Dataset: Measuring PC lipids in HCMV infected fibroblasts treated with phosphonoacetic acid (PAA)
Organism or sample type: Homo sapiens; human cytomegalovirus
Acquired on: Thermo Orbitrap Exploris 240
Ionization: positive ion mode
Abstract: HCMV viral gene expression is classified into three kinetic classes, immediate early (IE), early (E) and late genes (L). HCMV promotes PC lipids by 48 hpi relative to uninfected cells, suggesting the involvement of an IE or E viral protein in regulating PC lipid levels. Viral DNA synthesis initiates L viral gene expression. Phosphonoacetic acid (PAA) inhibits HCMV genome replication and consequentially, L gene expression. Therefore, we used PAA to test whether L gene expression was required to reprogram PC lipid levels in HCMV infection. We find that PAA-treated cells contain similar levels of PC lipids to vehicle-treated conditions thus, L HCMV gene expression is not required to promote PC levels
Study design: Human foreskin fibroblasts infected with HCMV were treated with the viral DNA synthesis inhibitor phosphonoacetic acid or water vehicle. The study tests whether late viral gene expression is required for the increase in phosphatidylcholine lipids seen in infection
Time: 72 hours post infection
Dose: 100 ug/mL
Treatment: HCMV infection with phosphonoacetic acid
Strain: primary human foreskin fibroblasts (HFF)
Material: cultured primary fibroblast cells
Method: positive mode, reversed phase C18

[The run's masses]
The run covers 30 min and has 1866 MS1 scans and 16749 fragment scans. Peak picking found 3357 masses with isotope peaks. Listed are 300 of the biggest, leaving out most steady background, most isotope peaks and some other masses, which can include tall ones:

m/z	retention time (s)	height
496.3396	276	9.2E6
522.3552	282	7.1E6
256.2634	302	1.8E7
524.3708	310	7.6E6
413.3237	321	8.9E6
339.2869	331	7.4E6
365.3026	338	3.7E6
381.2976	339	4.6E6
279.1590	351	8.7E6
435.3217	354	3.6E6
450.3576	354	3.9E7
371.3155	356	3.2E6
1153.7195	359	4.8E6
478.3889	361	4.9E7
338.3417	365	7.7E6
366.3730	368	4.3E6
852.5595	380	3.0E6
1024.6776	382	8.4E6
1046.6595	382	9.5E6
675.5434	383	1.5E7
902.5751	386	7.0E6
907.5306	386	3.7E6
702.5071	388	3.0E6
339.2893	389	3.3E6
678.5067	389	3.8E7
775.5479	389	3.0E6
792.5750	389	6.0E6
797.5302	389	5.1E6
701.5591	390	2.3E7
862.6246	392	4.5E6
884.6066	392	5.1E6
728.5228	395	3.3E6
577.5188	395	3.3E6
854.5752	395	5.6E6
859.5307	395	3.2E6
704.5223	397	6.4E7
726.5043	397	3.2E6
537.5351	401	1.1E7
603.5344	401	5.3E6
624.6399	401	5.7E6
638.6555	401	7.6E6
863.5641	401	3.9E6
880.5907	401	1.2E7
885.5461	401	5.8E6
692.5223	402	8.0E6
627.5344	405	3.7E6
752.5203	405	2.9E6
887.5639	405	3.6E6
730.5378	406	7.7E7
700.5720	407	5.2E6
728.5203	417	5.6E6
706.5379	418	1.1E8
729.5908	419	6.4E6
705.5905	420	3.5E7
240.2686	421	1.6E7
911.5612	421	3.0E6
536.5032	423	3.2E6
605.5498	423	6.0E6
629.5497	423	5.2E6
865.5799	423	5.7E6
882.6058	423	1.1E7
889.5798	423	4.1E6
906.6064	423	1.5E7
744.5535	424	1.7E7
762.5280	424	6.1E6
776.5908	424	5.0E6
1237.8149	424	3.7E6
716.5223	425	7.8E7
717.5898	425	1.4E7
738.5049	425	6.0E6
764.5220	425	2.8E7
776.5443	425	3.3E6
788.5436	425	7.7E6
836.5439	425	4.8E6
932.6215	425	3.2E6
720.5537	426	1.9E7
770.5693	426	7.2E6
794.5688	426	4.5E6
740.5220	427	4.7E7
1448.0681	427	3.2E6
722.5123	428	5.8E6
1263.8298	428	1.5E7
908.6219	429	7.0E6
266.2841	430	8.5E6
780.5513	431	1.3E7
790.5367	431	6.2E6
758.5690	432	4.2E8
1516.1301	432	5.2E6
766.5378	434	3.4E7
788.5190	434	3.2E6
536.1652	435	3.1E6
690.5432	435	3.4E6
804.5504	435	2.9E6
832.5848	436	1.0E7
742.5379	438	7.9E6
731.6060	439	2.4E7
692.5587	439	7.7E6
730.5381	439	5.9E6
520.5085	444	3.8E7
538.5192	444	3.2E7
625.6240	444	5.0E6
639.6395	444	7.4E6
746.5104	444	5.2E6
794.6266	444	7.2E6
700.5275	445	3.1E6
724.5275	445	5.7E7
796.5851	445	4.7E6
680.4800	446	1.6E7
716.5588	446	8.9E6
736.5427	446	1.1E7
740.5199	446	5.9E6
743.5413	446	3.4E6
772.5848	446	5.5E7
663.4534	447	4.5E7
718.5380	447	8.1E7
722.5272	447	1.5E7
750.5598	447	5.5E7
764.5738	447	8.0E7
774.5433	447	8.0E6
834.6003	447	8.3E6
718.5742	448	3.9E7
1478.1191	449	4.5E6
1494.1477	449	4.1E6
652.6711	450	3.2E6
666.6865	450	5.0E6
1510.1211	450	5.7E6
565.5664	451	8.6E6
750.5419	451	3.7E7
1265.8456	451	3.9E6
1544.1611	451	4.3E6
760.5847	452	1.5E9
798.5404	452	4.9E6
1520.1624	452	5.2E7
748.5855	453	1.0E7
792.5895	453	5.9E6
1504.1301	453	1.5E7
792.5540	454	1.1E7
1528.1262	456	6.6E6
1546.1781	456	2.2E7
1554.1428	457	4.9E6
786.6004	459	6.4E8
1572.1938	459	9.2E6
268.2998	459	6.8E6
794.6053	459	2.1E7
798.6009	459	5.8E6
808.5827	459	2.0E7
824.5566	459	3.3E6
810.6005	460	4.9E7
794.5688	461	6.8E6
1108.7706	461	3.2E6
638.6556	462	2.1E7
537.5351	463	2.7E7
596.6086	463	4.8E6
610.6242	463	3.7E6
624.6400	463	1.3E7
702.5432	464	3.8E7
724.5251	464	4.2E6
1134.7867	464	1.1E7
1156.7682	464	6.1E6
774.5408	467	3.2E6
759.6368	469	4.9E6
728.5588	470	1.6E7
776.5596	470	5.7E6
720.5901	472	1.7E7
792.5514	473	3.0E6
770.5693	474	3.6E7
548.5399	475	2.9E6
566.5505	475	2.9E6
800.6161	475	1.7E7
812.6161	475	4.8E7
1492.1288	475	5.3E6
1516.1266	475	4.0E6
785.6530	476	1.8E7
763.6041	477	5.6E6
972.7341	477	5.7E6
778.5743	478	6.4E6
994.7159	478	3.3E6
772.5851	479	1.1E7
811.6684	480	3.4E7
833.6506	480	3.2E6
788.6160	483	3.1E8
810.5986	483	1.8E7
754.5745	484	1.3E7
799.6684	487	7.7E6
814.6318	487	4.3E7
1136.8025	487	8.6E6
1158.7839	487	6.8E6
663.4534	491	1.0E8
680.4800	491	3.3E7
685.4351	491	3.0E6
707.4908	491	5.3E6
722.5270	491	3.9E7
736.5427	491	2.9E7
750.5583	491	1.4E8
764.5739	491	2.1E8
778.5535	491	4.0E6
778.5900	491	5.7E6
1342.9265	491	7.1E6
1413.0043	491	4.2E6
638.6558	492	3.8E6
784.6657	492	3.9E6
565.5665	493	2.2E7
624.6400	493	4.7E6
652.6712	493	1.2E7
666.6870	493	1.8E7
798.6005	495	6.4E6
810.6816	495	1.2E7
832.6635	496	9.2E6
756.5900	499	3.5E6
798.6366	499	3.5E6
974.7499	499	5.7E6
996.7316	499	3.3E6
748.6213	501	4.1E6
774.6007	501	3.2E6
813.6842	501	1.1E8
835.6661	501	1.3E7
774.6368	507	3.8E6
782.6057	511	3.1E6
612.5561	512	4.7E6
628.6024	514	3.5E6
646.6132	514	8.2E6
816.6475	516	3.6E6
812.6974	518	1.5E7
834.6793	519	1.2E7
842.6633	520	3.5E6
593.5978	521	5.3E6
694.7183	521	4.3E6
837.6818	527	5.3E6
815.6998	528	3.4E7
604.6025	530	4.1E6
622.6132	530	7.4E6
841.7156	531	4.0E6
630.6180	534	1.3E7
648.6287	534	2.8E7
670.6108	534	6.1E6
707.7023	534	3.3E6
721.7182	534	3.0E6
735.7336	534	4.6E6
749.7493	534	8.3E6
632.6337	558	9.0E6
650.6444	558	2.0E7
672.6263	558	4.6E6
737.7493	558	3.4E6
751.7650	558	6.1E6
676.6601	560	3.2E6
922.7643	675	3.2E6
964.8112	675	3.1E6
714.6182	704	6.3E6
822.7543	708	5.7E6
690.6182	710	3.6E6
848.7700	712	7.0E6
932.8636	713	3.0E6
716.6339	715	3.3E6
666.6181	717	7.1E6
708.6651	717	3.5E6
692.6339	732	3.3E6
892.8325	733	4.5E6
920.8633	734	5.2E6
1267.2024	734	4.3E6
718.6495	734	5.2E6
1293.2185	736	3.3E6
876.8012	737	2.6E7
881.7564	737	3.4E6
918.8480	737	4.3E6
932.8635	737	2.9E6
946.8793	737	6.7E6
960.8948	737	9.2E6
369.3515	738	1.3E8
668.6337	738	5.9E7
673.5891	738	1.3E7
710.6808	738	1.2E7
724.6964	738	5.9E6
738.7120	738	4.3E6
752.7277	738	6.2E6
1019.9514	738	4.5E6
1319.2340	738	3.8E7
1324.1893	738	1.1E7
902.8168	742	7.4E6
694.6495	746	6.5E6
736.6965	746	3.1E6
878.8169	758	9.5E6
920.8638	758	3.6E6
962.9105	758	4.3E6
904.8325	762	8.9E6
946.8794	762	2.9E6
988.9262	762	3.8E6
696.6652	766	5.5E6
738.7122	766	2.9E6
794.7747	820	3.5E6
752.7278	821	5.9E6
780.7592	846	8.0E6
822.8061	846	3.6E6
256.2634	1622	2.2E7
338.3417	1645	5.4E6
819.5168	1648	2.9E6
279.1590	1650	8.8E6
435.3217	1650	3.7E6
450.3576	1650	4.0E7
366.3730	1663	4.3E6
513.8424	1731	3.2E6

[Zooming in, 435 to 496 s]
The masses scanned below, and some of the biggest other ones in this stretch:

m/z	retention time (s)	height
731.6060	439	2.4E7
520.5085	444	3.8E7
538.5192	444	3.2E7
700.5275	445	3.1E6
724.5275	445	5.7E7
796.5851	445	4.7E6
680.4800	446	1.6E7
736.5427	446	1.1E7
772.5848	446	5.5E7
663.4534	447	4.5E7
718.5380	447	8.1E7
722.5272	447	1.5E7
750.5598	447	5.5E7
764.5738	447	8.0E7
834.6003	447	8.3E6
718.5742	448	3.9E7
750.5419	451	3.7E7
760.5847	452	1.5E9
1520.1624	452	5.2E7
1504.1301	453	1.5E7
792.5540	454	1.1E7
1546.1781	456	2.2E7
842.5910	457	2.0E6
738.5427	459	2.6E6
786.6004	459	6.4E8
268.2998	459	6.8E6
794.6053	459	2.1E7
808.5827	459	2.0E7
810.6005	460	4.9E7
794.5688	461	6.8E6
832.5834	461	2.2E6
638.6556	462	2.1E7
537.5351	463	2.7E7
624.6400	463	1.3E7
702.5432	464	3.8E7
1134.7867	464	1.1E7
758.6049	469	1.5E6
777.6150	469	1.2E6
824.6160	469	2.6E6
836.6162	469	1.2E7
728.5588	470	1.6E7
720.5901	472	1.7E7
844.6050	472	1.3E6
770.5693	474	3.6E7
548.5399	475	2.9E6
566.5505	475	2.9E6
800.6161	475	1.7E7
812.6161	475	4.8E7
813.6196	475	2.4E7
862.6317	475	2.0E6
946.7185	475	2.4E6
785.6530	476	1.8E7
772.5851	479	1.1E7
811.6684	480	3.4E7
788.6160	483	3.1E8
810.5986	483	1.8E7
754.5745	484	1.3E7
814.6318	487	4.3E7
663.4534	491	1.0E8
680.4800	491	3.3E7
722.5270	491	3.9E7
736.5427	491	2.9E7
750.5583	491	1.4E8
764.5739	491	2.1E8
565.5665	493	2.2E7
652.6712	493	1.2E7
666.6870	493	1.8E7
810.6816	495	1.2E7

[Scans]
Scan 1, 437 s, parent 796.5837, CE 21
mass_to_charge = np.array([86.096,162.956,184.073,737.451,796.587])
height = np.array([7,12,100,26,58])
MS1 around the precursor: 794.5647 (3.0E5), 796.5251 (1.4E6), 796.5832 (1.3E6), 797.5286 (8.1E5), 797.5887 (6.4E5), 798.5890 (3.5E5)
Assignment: Ion C45H83NO8P+, likely [M+H]+ of C45H82NO8P; structure open. (p = 0.87) Class: Glycerophospholipids. The spectrum may be mixed.
Annotated peaks: 86.096 = C5H12N+; 184.073 = C5H15NO4P+; 796.587 = C45H83NO8P+ precursor

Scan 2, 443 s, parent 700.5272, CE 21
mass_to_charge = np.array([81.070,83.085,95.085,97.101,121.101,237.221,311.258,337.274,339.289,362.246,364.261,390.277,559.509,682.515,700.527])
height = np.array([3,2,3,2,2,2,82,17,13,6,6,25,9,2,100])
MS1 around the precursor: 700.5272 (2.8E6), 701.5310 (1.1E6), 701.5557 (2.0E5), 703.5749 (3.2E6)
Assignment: Ion C39H75NO7P+, likely [M+H]+ of C39H74NO7P; structure open. (p = 0.98). Class: Glycerophospholipids.
Annotated peaks: 311.258 = C19H35O3+; 337.274 = C21H37O3+; 339.289 = C21H39O3+; 362.246 = C18H37NO4P+; 364.261 = C18H39NO4P+; 390.277 = C20H41NO4P+; 559.509 = C37H67O3+; 700.527 = C39H75NO7P+ precursor

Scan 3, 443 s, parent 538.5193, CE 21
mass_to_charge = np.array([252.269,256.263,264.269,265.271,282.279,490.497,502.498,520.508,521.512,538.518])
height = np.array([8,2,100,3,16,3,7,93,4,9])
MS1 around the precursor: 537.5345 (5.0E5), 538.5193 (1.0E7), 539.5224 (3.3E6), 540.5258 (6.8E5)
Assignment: The fragments point to ceramide: Cer 18:1;O2/16:0, C34H67NO3, [M+H]+. Double-bond positions are not determined.
Annotated peaks: 252.269 = C17H34N+; 264.269 = C18H34N+; 282.279 = C18H36NO+; 502.498 = C34H64NO+; 520.508 = C34H66NO2+; 538.518 = C34H68NO3+ precursor

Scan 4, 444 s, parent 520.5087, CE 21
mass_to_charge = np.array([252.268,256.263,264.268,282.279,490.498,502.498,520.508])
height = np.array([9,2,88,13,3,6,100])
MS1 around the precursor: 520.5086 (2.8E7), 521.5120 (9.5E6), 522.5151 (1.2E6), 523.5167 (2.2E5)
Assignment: Elutes with scan 3, and together they fit one molecule, C34H67NO3, as [M+H]+ there and [M+H-H2O]+ here. That would make the ion C34H66NO2+.
Annotated peaks: 252.268 = C17H34N+; 264.268 = C18H34N+; 282.279 = C18H36NO+; 502.498 = C34H64NO+; 520.508 = C34H66NO2+ precursor

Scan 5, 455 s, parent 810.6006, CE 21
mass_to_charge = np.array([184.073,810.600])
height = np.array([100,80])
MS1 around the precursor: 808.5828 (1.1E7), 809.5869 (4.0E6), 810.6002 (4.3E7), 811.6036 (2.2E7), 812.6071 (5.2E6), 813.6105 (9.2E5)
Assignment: Ion C46H85NO8P+, likely [M+H]+ of C46H84NO8P; structure open. (p = 0.95). Class: Glycerophospholipids.
Annotated peaks: 184.073 = C5H15NO4P+; 810.600 = C46H85NO8P+ precursor

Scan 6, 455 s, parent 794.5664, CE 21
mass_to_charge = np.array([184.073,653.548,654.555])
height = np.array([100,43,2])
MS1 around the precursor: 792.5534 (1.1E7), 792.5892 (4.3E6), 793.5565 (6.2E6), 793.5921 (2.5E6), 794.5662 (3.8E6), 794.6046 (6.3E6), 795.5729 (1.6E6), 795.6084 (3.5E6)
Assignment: Composition C45H81NO8P+; not identified further. (p = 0.99). Class: Glycerophospholipids.
Annotated peaks: 184.073 = C5H15NO4P+

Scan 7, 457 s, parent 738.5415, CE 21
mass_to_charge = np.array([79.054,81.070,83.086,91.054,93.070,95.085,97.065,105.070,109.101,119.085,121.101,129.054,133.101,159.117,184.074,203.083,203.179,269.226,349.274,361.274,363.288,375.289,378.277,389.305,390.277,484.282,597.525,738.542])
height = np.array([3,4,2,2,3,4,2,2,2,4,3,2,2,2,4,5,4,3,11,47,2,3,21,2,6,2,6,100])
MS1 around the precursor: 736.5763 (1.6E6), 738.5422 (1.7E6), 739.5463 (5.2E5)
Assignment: Composition C42H77NO7P+; not identified further. (p = 1.00). Class: Glycerophospholipids.
Annotated peaks: 79.054 = C6H7+; 81.070 = C6H9+; 91.054 = C7H7+; 93.070 = C7H9+; 95.085 = C7H11+; 97.065 = C6H9O+; 105.070 = C8H9+; 109.101 = C8H13+; 119.085 = C9H11+; 121.101 = C9H13+; 129.054 = C6H9O3+; 133.101 = C10H13+; 159.117 = C12H15+; 184.074 = C5H15NO4P+; 203.083 = C9H16O3P+; 203.179 = C15H23+; 269.226 = C20H29+; 349.274 = C22H37O3+; 361.274 = C23H37O3+; 375.289 = C24H39O3+; 378.277 = C19H41NO4P+; 389.305 = C25H41O3+; 390.277 = C20H41NO4P+; 597.525 = C40H69O3+; 738.542 = C42H77NO7P+ precursor

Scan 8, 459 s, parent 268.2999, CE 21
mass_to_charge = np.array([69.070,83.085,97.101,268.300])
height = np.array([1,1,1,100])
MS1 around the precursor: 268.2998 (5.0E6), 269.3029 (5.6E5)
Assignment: Composition C18H38N+; not identified further. (p = 1.00).
Annotated peaks: 69.070 = C5H9+; 83.085 = C6H11+; 97.101 = C7H13+; 268.300 = C18H38N+ precursor

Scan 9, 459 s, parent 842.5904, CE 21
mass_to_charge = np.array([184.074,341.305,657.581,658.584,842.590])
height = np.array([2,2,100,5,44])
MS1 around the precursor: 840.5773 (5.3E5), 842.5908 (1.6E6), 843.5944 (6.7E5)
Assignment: phosphatidylserine; PS 40:3; C46H84NO10P; [M+H]+. Only the total of carbons and double bonds is known.
Annotated peaks: 657.581 = C43H77O4+; 842.590 = C46H85NO10P+ precursor

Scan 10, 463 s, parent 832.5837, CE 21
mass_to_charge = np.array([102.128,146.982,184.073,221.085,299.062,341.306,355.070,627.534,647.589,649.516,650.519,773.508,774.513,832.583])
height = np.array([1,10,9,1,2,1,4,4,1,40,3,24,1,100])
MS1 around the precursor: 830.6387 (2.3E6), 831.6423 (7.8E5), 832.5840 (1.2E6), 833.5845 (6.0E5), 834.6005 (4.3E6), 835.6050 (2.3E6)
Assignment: Comes out with scan 5, and the two masses fit one molecule, C46H84NO8P, as [M+H]+ there and [M+Na]+ here. The ion is then C46H84NNaO8P+.
Annotated peaks: 146.982 = C2H5NaO4P+; 627.534 = C41H71O4+; 773.508 = C43H75NaO8P+; 832.583 = C46H84NNaO8P+ precursor

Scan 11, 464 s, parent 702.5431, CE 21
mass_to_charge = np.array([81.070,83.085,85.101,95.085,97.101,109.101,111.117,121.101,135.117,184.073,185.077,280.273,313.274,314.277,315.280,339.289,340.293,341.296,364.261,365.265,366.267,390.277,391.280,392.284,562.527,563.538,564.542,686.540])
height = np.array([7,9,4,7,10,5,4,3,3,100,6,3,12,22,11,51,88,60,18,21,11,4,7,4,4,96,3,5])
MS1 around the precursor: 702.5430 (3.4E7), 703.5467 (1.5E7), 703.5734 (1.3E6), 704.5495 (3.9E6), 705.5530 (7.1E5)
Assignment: Composition C39H77NO7P+; not identified further. (p = 0.94). Class: Glycerophospholipids.
Annotated peaks: 81.070 = C6H9+; 83.085 = C6H11+; 85.101 = C6H13+; 95.085 = C7H11+; 97.101 = C7H13+; 109.101 = C8H13+; 111.117 = C8H15+; 184.073 = C5H15NO4P+; 313.274 = C19H37O3+; 339.289 = C21H39O3+; 364.261 = C18H39NO4P+; 563.538 = C37H71O3+

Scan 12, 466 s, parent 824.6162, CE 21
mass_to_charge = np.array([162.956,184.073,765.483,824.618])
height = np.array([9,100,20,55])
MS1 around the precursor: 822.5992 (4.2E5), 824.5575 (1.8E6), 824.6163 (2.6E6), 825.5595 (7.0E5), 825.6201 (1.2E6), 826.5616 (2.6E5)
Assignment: Composition C47H87NO8P+; not identified further. (p = 0.99). Class: Glycerophospholipids.
Annotated peaks: 184.073 = C5H15NO4P+; 824.618 = C47H87NO8P+ precursor

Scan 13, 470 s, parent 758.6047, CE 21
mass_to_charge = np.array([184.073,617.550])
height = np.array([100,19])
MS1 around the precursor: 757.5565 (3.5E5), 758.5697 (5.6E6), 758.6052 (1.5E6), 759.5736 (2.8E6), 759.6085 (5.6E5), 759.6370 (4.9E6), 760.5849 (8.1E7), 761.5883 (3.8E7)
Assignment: Ion C43H85NO7P+, likely [M+H]+ of C43H84NO7P; structure open. (p = 0.92). Class: Glycerophospholipids.
Annotated peaks: 184.073 = C5H15NO4P+; 617.550 = C40H73O4+

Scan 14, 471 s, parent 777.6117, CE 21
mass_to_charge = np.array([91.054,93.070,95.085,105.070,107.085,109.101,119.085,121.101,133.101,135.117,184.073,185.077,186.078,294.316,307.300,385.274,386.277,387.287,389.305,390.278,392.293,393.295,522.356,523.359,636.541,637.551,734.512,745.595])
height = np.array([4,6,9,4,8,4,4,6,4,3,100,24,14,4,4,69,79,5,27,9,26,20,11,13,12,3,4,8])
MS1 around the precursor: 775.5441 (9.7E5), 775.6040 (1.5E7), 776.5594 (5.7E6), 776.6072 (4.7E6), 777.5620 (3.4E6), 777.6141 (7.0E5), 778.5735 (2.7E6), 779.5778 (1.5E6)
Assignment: Composition C42H86N2O8P+; not identified further. This ion alone may not settle the call. (p = 0.95).
Annotated peaks: 93.070 = C7H9+; 95.085 = C7H11+; 107.085 = C8H11+; 121.101 = C9H13+; 184.073 = C5H15NO4P+; 385.274 = C25H37O3+; 389.305 = C25H41O3+; 390.278 = C27H36NO+; 392.293 = C20H43NO4P+; 522.356 = C26H53NO7P+

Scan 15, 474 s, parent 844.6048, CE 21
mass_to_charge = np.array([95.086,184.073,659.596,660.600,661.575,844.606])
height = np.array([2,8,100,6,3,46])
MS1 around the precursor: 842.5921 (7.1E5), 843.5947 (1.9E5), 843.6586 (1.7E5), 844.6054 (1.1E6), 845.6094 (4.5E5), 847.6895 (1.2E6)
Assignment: [M+H]+ of PS 40:2, C46H86NO10P (rule-based lipid annotation).
Annotated peaks: 659.596 = C43H79O4+; 844.606 = C46H87NO10P+ precursor

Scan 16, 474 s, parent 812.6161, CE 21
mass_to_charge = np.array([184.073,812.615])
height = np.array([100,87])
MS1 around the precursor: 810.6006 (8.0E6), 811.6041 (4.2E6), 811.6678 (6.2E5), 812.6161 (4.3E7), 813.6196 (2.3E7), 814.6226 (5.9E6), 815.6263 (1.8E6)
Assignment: Ion C46H87NO8P+, likely [M+H]+ of C46H86NO8P; structure open. (p = 1.00). Class: Glycerophospholipids.
Annotated peaks: 184.073 = C5H15NO4P+; 812.615 = C46H87NO8P+ precursor

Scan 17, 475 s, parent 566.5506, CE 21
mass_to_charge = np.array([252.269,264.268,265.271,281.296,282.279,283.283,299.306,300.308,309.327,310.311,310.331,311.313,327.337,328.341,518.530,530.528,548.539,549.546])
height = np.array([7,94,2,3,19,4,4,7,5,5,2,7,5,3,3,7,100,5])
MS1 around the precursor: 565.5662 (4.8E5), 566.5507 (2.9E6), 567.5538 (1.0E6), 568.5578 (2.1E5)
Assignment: [M+H]+ of Cer 18:1;O2/18:0, C36H71NO3 (rule-based lipid annotation). Double-bond positions are not determined.
Annotated peaks: 252.269 = C17H34N+; 264.268 = C18H34N+; 282.279 = C18H36NO+; 310.311 = C20H40NO+; 530.528 = C36H68NO+; 548.539 = C36H70NO2+

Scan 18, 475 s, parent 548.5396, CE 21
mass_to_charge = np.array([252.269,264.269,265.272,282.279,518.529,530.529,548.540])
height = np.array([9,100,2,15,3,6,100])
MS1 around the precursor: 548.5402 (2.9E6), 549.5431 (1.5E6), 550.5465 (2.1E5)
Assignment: Comes out with scan 17, and together they fit one molecule, C36H71NO3, as [M+H]+ there and [M+H-H2O]+ here. The ion is then C36H70NO2+.
Annotated peaks: 252.269 = C17H34N+; 264.269 = C18H34N+; 282.279 = C18H36NO+; 530.529 = C36H68NO+; 548.540 = C36H70NO2+ precursor

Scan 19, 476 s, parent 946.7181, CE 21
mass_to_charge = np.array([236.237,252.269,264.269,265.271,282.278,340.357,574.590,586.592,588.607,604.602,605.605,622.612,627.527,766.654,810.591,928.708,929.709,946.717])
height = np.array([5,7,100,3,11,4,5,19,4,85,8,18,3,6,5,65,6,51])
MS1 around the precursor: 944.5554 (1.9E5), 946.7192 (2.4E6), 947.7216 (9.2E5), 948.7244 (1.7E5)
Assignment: Ion C52H100NO13+, likely [M+H]+ of C52H99NO13; structure open. (p = 0.97).
Annotated peaks: 236.237 = C16H30N+; 252.269 = C17H34N+; 264.269 = C18H34N+; 282.278 = C18H36NO+; 340.357 = C22H46NO+; 574.590 = C39H76NO+; 586.592 = C40H76NO+; 604.602 = C40H78NO2+; 622.612 = C40H80NO3+; 766.654 = C46H88NO7+; 928.708 = C52H98NO12+; 946.717 = C52H100NO13+ precursor

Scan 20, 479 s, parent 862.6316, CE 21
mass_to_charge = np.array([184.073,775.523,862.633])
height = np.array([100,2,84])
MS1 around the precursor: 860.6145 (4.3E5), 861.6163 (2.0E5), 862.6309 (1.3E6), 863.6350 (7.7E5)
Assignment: Lipid: PC 42:6 (C50H88NO8P, [M+H]+). Only the total of carbons and double bonds is known.
Annotated peaks: 184.073 = C5H15NO4P+; 862.633 = C50H89NO8P+ precursor

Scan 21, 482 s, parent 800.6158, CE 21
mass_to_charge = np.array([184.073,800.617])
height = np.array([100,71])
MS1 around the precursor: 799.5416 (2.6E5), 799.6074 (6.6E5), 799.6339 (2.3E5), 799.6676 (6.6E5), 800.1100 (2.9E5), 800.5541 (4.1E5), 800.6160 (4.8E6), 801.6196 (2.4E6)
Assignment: Ion C45H87NO8P+, likely [M+H]+ of C45H86NO8P; structure open. (p = 0.97). Class: Glycerophospholipids.
Annotated peaks: 184.073 = C5H15NO4P+; 800.617 = C45H87NO8P+ precursor

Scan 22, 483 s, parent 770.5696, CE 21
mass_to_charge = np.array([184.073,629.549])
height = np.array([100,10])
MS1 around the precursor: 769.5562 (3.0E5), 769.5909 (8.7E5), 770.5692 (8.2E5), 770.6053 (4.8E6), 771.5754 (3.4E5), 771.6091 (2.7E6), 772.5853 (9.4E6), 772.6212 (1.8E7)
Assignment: Composition C43H81NO8P+; not identified further. (p = 1.00). Class: Glycerophospholipids.
Annotated peaks: 184.073 = C5H15NO4P+; 629.549 = C41H73O4+

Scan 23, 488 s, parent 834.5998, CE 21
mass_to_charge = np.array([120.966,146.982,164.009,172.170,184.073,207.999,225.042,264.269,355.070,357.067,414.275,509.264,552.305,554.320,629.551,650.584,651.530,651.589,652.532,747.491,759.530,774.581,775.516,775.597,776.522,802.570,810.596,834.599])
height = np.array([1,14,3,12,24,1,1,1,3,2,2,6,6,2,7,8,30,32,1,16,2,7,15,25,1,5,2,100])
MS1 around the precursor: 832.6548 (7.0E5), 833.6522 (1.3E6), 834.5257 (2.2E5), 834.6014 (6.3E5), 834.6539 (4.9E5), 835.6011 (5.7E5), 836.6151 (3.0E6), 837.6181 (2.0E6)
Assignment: Tentative composition C48H85NO8P+. The call may need more than this one scan. The spectrum may be mixed.

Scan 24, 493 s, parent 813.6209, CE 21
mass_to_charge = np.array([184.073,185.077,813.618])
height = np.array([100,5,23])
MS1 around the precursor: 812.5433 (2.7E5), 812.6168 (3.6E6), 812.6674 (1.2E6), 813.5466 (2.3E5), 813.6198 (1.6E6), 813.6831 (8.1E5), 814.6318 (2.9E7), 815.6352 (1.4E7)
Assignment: Likely the lipid PC 38:3 (C46H86NO8P, [M+H]+). What was isolated is the M+1 isotope of that ion. (p = 0.83)

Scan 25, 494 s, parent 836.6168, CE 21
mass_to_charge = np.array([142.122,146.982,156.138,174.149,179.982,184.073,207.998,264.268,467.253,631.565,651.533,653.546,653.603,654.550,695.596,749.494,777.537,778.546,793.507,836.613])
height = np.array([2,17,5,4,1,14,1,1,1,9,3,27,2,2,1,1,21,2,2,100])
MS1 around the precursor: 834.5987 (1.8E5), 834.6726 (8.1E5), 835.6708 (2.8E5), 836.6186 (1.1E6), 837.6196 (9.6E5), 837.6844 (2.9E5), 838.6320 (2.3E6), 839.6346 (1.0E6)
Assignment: Likely the lipid PC 40:5 (C48H86NO8P, [M+H]+). (p = 0.80).
Annotated peaks: 142.122 = C8H16NO+; 156.138 = C9H18NO+; 174.149 = C9H20NO2+; 184.073 = C5H15NO4P+; 264.268 = C18H34N+; 631.565 = C41H75O4+; 653.546 = C36H78O7P+; 836.613 = C48H87NO8P+ precursor

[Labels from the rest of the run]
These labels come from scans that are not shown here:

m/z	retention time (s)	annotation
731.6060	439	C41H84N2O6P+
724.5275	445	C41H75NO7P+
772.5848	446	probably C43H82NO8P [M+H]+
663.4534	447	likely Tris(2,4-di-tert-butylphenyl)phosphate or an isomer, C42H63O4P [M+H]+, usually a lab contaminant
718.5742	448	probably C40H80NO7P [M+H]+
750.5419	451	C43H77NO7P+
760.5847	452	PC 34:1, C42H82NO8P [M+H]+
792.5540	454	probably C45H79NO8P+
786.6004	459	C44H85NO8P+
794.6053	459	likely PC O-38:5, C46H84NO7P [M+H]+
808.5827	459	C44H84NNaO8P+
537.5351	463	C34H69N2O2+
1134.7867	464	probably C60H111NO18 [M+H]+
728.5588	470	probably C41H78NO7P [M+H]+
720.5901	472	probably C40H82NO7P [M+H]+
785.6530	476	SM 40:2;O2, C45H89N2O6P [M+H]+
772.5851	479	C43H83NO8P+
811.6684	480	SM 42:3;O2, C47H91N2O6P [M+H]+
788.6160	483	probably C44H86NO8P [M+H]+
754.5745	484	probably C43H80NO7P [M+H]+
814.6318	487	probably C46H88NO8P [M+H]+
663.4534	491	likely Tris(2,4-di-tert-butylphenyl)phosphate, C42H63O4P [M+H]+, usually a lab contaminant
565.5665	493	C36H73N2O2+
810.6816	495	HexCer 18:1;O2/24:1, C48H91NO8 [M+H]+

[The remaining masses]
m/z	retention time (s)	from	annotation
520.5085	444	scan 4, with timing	probably [M+H-H2O]+ of the molecule that gives 538.5192 (Cer 18:1;O2/16:0)
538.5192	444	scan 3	Cer 18:1;O2/16:0, C34H67NO3 [M+H]+
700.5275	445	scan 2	probably C39H74NO7P [M+H]+
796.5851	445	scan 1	probably C45H82NO8P [M+H]+ (the spectrum may be mixed)
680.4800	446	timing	probably [M+NH4]+ of the molecule that gives 663.4534 (likely Tris(2,4-di-tert-butylphenyl)phosphate or an isomer), usually a lab contaminant
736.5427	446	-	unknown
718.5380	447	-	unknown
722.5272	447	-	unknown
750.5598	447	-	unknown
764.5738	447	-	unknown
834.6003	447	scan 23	tentatively C48H85NO8P+ (the spectrum may be mixed)
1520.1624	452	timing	probably [2M+H]+ of the molecule that gives 760.5847 (PC 34:1)
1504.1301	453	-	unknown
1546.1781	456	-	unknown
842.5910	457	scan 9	PS 40:3, C46H84NO10P [M+H]+
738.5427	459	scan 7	C42H77NO7P+
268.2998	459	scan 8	C18H38N+
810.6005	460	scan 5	probably C46H84NO8P [M+H]+
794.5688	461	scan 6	C45H81NO8P+
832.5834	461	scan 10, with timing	probably [M+Na]+ of the molecule that gives 810.6005 (C46H84NO8P)
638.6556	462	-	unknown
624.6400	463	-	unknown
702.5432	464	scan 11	C39H77NO7P+
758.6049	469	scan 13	probably C43H84NO7P [M+H]+
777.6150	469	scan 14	probably C42H86N2O8P+
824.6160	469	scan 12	C47H87NO8P+
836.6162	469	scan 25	likely PC 40:5, C48H86NO8P [M+H]+
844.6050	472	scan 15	PS 40:2, C46H86NO10P [M+H]+
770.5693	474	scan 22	C43H81NO8P+
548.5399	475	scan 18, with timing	probably [M+H-H2O]+ of the molecule that gives 566.5505 (Cer 18:1;O2/18:0)
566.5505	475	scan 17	Cer 18:1;O2/18:0, C36H71NO3 [M+H]+
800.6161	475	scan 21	probably C45H86NO8P [M+H]+
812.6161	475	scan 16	probably C46H86NO8P [M+H]+
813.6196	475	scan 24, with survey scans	probably an isotope peak of 812.6161
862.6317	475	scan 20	PC 42:6, C50H88NO8P [M+H]+
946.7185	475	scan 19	probably C52H99NO13 [M+H]+
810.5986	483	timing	probably [M+Na]+ of the molecule that gives 788.6160 (C44H86NO8P)
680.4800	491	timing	probably [M+NH4]+ of the molecule that gives 663.4534 (likely Tris(2,4-di-tert-butylphenyl)phosphate), usually a lab contaminant
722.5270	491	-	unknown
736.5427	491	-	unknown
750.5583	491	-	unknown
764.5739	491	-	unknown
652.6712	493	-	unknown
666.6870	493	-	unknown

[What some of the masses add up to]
- At 444 s, 2 masses probably come from one molecule, Cer 18:1;O2/16:0 (C34H67NO3): 538.5192 [M+H]+ and 520.5085 [M+H-H2O]+.
- At 447 s, 2 masses probably come from one molecule, likely Tris(2,4-di-tert-butylphenyl)phosphate or an isomer (C42H63O4P), usually a lab contaminant: 663.4534 [M+H]+ and 680.4800 [M+NH4]+.
- At 452 s, 2 masses probably come from one molecule, PC 34:1 (C42H82NO8P): 760.5847 [M+H]+ and 1520.1624 [2M+H]+.
- At 460 s, 2 masses probably come from one molecule, C46H84NO8P: 810.6005 [M+H]+ and 832.5834 [M+Na]+.
- At 475 s, 2 masses probably come from one molecule, Cer 18:1;O2/18:0 (C36H71NO3): 566.5505 [M+H]+ and 548.5399 [M+H-H2O]+.
- At 483 s, 2 masses probably come from one molecule, C44H86NO8P: 788.6160 [M+H]+ and 810.5986 [M+Na]+.
- At 491 s, 2 masses probably come from one molecule, likely Tris(2,4-di-tert-butylphenyl)phosphate (C42H63O4P), usually a lab contaminant: 663.4534 [M+H]+ and 680.4800 [M+NH4]+.